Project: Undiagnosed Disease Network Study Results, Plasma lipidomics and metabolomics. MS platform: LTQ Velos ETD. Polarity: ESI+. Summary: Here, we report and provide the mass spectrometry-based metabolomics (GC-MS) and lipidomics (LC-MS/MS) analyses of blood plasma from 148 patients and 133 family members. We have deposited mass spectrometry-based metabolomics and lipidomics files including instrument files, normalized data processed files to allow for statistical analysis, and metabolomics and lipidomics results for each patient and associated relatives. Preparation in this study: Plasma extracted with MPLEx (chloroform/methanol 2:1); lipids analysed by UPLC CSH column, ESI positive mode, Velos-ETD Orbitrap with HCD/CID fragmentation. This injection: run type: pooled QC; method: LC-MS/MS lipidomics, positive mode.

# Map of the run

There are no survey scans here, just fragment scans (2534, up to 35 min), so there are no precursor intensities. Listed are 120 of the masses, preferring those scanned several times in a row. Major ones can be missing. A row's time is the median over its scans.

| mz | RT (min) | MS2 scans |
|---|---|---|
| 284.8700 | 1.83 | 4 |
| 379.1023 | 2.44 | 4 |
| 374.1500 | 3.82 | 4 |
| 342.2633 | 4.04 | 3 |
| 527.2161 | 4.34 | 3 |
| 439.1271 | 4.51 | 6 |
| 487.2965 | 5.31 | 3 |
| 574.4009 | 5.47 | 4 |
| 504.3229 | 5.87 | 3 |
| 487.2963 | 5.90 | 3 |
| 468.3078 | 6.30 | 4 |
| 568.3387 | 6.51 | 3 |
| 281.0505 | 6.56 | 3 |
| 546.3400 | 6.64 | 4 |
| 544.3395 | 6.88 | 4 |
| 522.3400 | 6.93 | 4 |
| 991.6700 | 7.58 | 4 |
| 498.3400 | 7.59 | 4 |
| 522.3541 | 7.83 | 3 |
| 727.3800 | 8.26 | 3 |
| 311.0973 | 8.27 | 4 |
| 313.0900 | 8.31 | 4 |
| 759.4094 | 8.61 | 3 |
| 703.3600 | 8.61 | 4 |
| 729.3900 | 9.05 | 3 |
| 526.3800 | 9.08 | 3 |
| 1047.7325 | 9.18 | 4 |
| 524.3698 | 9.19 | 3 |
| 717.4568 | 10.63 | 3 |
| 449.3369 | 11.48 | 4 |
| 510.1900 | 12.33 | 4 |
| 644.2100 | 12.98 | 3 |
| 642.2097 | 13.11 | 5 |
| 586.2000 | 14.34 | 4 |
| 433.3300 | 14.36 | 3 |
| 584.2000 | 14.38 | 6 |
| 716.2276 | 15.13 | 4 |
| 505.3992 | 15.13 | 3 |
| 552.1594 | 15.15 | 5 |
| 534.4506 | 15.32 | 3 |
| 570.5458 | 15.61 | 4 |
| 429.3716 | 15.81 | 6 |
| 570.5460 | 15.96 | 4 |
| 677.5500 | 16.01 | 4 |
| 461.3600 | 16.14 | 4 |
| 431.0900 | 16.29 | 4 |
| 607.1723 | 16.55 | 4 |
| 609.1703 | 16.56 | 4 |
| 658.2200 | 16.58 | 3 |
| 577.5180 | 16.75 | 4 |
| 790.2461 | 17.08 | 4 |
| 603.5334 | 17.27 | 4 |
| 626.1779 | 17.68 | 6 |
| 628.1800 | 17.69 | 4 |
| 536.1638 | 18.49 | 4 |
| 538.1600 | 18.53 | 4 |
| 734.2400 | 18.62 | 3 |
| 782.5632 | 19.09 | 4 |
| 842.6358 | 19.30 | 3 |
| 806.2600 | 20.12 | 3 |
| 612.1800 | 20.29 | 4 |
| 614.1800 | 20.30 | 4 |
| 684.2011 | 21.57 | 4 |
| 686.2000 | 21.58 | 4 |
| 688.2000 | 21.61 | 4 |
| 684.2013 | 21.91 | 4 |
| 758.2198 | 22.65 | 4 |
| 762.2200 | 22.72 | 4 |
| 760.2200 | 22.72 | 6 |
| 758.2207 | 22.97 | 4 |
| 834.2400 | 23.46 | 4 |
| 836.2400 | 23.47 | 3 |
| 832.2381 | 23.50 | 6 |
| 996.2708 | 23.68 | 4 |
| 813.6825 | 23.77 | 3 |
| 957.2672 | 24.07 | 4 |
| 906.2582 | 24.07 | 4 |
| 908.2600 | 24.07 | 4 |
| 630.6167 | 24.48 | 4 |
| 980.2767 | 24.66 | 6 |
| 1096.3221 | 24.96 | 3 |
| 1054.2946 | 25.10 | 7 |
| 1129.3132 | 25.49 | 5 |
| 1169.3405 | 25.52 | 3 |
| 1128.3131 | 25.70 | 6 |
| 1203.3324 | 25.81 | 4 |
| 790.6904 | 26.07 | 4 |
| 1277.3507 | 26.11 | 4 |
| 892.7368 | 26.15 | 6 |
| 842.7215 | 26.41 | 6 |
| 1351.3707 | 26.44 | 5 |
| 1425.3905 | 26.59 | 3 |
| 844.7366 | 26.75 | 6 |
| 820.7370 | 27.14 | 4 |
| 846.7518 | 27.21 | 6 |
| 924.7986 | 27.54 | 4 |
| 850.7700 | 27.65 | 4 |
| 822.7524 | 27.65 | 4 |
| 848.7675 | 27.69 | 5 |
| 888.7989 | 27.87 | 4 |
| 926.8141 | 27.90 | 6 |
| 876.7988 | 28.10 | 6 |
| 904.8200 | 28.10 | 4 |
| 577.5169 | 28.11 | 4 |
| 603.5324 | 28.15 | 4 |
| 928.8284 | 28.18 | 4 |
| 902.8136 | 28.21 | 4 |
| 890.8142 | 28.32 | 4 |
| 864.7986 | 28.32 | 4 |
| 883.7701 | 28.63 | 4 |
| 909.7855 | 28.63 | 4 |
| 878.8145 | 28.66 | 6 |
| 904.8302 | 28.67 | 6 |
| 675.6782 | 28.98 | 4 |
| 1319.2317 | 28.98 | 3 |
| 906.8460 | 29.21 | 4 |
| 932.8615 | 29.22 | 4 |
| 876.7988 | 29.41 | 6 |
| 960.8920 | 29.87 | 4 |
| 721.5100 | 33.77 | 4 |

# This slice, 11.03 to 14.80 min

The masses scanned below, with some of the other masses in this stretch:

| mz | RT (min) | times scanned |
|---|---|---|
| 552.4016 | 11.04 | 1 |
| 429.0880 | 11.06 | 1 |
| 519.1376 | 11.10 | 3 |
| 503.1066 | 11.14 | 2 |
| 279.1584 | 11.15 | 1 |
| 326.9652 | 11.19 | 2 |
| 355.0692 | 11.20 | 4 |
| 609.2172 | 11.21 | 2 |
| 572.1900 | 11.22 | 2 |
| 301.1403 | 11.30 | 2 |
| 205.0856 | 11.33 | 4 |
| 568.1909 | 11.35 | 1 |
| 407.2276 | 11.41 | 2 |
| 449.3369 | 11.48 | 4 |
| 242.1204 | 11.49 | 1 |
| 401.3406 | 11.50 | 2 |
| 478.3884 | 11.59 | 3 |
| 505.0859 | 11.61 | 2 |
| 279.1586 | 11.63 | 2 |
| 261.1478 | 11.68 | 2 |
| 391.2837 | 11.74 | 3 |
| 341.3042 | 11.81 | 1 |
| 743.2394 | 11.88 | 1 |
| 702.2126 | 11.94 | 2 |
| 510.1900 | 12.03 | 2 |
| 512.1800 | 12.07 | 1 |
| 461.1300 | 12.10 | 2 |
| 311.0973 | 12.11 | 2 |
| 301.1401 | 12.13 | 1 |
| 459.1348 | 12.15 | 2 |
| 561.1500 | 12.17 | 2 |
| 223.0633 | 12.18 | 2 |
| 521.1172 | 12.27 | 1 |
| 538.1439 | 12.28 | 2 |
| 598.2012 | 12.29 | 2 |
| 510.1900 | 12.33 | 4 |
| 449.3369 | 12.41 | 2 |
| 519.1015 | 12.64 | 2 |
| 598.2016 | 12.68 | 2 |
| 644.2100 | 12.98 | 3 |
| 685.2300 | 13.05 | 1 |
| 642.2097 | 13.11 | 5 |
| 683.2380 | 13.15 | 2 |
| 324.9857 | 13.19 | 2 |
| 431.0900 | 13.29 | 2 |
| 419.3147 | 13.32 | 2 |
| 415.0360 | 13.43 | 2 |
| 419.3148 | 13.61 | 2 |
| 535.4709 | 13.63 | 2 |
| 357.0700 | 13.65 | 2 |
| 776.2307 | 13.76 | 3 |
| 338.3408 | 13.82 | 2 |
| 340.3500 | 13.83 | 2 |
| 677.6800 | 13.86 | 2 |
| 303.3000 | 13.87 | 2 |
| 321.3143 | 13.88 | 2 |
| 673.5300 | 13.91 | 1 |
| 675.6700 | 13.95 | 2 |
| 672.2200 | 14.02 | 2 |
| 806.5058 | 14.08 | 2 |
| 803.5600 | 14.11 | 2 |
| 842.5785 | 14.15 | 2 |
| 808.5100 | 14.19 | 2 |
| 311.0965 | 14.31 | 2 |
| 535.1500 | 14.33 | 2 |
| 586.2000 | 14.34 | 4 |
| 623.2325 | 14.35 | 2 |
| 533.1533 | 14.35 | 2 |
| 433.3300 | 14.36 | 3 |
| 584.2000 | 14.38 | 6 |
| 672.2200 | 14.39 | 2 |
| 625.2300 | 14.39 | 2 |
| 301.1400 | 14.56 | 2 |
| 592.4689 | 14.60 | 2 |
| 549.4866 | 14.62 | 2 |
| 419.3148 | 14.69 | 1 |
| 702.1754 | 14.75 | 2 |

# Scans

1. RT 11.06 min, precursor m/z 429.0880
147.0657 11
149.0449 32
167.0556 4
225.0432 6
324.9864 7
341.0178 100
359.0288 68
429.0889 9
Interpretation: Reads as siloxane background ion.

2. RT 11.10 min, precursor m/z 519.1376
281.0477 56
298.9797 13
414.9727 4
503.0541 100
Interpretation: Reads as siloxane background ion. A better scan would help confirm this.

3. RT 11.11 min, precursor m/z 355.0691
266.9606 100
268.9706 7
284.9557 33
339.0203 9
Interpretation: Reads as siloxane background ion. A better scan would help confirm this.

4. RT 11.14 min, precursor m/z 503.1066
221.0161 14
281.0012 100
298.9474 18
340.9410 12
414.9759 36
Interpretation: Ion formula probably C19H22Cl2N8NaO3+. A better scan would help confirm this.

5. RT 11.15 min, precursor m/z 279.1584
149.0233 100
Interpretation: [M+H]+ of C16H22O4; a weak lead is Dibutyl phthalate, CCCCOC(=O)c1ccccc1C(=O)OCCCC or something close to it. Likely class: Benzene and substituted derivatives.
Peaks:
149.0233: C8H5O3+

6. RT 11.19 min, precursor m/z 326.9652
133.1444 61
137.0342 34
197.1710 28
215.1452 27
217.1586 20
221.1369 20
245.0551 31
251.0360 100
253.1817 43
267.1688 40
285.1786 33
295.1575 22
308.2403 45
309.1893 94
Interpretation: No confident match or formula.

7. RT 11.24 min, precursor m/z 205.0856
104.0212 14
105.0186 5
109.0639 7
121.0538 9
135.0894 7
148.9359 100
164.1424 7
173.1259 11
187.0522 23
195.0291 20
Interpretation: Ion formula probably C12H13O3+. A better scan would help confirm this. Some main peaks are unassigned, so the spectrum may be mixed.

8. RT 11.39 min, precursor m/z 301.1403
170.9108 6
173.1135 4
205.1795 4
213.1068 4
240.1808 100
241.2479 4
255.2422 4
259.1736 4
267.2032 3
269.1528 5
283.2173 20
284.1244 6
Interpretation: The ion is C16H22NaO4+. Another ion of the same compound would help confirm this.

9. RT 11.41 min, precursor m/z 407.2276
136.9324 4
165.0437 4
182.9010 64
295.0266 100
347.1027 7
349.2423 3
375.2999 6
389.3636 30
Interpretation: The ion is C20H39O4S2+. A better scan would help confirm this. Some main peaks are unassigned, so the spectrum may be mixed.

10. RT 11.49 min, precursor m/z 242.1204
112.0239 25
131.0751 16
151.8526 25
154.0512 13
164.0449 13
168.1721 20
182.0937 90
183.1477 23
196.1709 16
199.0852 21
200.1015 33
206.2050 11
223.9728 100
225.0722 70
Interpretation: Ion formula probably C12H20NO2S+. A better scan would help confirm this. Some main peaks are unassigned, so the spectrum may be mixed.

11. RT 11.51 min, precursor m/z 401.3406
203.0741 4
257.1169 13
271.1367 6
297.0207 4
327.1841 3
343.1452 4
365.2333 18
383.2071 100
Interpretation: The ion is C27H45O2+. A better scan would help confirm this. Some main peaks are unassigned, so the spectrum may be mixed.

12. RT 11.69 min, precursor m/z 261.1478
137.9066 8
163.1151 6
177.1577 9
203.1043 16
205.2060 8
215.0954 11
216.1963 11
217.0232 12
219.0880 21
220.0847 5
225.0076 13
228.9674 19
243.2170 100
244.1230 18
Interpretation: Ion formula probably C16H21O3+. Another ion of the same compound would help confirm this. Some main peaks are unassigned, so the spectrum may be mixed.

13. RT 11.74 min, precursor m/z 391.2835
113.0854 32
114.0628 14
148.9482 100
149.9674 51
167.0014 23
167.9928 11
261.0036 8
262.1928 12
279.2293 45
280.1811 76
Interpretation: Ion formula probably C24H39O4+. A better scan would help confirm this. Some main peaks are unassigned, so the spectrum may be mixed.

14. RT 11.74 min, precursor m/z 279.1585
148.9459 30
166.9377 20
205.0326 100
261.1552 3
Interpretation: Ion formula probably C16H23O4+. Some main peaks are unassigned, so the spectrum may be mixed.

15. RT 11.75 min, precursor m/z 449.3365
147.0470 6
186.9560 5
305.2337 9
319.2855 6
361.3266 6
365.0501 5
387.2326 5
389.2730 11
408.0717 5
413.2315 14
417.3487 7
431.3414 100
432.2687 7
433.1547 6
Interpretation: Ion formula probably C26H45N2O4+. A better scan would help confirm this. Some main peaks are unassigned, so the spectrum may be mixed.

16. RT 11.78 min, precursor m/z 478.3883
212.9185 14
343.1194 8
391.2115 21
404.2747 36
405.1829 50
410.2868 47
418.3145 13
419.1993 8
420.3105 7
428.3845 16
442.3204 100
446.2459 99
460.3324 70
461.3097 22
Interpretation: Ion formula probably C29H52NO4+. A better scan would help confirm this. Some main peaks are unassigned, so the spectrum may be mixed.

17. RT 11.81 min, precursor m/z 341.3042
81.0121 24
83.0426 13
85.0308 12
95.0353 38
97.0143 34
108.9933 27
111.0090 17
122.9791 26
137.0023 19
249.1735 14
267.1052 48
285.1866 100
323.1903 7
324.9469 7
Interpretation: The ion is C21H41O3+. A better scan would help confirm this. Some main peaks are unassigned, so the spectrum may be mixed.

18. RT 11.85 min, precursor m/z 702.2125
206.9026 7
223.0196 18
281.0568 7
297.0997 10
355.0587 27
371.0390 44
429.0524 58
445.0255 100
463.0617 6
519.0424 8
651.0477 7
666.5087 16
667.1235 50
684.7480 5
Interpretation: Reads as siloxane background ion. A better scan would help confirm this.

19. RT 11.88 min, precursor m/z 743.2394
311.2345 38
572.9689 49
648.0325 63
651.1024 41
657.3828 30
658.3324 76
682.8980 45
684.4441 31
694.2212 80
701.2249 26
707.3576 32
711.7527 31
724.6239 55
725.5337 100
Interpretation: Ion formula probably C33H43O19+. A better scan would help confirm this. Some main peaks are unassigned, so the spectrum may be mixed.

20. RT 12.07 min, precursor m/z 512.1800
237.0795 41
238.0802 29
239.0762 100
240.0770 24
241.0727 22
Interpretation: Not annotated.

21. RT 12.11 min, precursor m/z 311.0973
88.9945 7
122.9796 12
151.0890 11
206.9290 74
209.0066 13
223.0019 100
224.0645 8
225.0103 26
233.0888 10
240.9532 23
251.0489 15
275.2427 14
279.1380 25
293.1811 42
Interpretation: Reads as siloxane background ion. A better scan would help confirm this.

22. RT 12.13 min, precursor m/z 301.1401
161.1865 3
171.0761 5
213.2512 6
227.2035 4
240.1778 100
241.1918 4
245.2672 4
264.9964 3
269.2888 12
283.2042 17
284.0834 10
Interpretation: The ion is C16H22NaO4+. A better scan would help confirm this.

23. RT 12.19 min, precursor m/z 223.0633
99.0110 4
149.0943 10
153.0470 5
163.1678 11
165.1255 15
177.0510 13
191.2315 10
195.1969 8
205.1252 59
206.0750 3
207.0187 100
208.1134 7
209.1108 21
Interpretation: Reads as siloxane background ion. A better scan would help confirm this.

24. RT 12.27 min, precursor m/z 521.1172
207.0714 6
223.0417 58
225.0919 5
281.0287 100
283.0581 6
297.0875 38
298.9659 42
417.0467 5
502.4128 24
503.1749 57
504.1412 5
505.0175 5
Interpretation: Ion formula probably C26H26BrN4O3+.

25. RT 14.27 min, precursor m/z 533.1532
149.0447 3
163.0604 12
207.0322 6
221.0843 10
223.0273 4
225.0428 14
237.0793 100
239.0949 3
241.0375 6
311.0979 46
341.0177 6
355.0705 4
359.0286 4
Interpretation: Tentative formulas, best first: C20H29N4O11S+ 0.39.

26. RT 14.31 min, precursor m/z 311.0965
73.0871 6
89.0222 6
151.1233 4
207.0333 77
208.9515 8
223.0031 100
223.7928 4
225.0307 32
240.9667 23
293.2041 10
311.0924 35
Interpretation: Reads as siloxane background ion. A better scan would help confirm this.

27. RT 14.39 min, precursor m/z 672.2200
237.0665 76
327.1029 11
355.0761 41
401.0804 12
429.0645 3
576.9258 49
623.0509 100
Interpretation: Reads as siloxane background ion. A better scan would help confirm this.

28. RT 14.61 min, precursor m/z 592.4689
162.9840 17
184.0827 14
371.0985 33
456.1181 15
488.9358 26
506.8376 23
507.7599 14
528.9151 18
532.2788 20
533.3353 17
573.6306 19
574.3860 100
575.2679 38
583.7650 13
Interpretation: The ion is C32H67NO6P+. A better scan would help confirm this. Some main peaks are unassigned, so the spectrum may be mixed.

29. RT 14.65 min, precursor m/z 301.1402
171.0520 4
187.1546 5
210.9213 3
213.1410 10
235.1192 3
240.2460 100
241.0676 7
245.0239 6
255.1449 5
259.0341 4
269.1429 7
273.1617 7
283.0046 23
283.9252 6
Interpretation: The ion is C16H22NaO4+. Another ion of the same compound would help confirm this.

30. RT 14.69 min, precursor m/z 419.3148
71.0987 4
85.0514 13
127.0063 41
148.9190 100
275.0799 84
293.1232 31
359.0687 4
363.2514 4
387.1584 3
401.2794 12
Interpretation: The ion is C26H43O4+. A better scan would help confirm this. Some main peaks are unassigned, so the spectrum may be mixed.

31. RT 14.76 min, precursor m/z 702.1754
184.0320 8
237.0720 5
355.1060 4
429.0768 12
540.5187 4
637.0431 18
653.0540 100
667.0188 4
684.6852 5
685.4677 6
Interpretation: Reads as siloxane background ion. A better scan would help confirm this.

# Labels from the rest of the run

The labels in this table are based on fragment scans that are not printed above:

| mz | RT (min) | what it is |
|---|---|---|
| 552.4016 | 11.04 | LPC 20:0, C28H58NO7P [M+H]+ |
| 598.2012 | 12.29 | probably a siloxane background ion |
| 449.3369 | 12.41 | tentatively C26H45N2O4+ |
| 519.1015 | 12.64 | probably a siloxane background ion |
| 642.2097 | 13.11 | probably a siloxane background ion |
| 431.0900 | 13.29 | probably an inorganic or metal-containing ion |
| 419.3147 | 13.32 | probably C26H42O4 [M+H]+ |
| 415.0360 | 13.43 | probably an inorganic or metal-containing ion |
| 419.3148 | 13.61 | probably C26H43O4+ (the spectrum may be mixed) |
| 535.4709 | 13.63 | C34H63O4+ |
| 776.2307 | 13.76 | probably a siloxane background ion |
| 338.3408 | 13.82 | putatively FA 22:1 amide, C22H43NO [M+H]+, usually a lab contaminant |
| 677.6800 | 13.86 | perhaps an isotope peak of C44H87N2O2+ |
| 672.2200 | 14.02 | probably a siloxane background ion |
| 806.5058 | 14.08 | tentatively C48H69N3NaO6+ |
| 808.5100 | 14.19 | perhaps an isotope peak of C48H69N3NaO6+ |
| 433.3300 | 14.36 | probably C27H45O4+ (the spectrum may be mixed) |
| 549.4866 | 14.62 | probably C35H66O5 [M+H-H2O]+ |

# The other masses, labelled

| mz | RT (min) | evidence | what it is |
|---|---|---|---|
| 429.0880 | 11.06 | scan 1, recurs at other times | probably a siloxane background ion (perhaps background, or a peak's tail) |
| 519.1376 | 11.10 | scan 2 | probably a siloxane background ion |
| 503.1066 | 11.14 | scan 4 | tentatively C19H22Cl2N8NaO3+ |
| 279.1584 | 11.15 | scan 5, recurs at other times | tentatively Dibutyl phthalate or an isomer, C16H22O4 [M+H]+, usually a lab contaminant (perhaps background, or a peak's tail) |
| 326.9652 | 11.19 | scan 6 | not assigned |
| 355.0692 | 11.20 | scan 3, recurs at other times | probably a siloxane background ion (perhaps background, or a peak's tail) |
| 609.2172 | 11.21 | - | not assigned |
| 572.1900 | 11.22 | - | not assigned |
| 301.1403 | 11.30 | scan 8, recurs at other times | probably C16H22NaO4+ (perhaps background, or a peak's tail) |
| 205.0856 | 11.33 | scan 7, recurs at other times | tentatively C12H13O3+ (the spectrum may be mixed) (perhaps background, or a peak's tail) |
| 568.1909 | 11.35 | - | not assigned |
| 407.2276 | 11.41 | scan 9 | probably C20H39O4S2+ (the spectrum may be mixed) |
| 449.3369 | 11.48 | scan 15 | tentatively C26H45N2O4+ (the spectrum may be mixed) |
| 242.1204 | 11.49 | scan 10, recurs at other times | tentatively C12H20NO2S+ (the spectrum may be mixed) (perhaps background, or a peak's tail) |
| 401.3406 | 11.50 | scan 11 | probably C27H45O2+ (the spectrum may be mixed) |
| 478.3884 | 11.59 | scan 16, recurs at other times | tentatively C29H52NO4+ (the spectrum may be mixed) (perhaps background, or a peak's tail) |
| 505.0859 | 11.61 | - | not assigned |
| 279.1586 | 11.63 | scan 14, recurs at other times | tentatively C16H23O4+ (the spectrum may be mixed) (perhaps background, or a peak's tail) |
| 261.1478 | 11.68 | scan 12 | tentatively C16H21O3+ (the spectrum may be mixed) |
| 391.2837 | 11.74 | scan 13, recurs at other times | tentatively C24H39O4+ (the spectrum may be mixed) (perhaps background, or a peak's tail) |
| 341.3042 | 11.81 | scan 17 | probably C21H41O3+ (the spectrum may be mixed) |
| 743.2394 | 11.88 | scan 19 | tentatively C33H43O19+ (the spectrum may be mixed) |
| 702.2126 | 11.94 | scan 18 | probably a siloxane background ion |
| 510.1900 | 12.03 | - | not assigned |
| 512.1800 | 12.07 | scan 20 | not assigned |
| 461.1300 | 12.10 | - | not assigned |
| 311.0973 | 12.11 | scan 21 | probably a siloxane background ion |
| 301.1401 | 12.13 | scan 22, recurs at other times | probably C16H22NaO4+ (perhaps background, or a peak's tail) |
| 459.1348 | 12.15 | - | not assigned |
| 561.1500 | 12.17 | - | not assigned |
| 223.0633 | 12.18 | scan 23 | probably a siloxane background ion |
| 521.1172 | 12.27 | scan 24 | tentatively C26H26BrN4O3+ |
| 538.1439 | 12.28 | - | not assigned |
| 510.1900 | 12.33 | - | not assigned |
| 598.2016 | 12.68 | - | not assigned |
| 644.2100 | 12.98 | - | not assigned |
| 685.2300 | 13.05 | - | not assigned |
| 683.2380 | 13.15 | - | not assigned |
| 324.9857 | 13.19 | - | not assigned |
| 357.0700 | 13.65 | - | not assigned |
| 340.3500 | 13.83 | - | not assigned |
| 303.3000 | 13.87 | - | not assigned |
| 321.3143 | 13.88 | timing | probably [M+H-NH3]+ of the molecule that gives 338.3408 (putatively FA 22:1 amide), usually a lab contaminant |
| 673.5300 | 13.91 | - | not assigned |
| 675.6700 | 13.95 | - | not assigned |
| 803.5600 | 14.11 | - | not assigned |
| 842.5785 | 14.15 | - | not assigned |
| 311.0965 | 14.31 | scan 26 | probably a siloxane background ion |
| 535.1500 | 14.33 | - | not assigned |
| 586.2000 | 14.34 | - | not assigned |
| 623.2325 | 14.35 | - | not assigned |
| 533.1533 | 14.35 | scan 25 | not assigned |
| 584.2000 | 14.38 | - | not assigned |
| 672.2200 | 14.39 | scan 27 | probably a siloxane background ion |
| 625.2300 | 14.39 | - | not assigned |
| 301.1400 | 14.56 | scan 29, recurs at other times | probably C16H22NaO4+ (perhaps background, or a peak's tail) |
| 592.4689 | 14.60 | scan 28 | probably C32H67NO6P+ (the spectrum may be mixed) |
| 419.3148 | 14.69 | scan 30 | probably C26H43O4+ (the spectrum may be mixed) |
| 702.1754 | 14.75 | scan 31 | probably a siloxane background ion |

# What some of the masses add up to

- At 13.82 min, 2 masses probably come from one molecule, putatively FA 22:1 amide (C22H43NO), usually a lab contaminant: 338.3408 [M+H]+ and 321.3143 [M+H-NH3]+.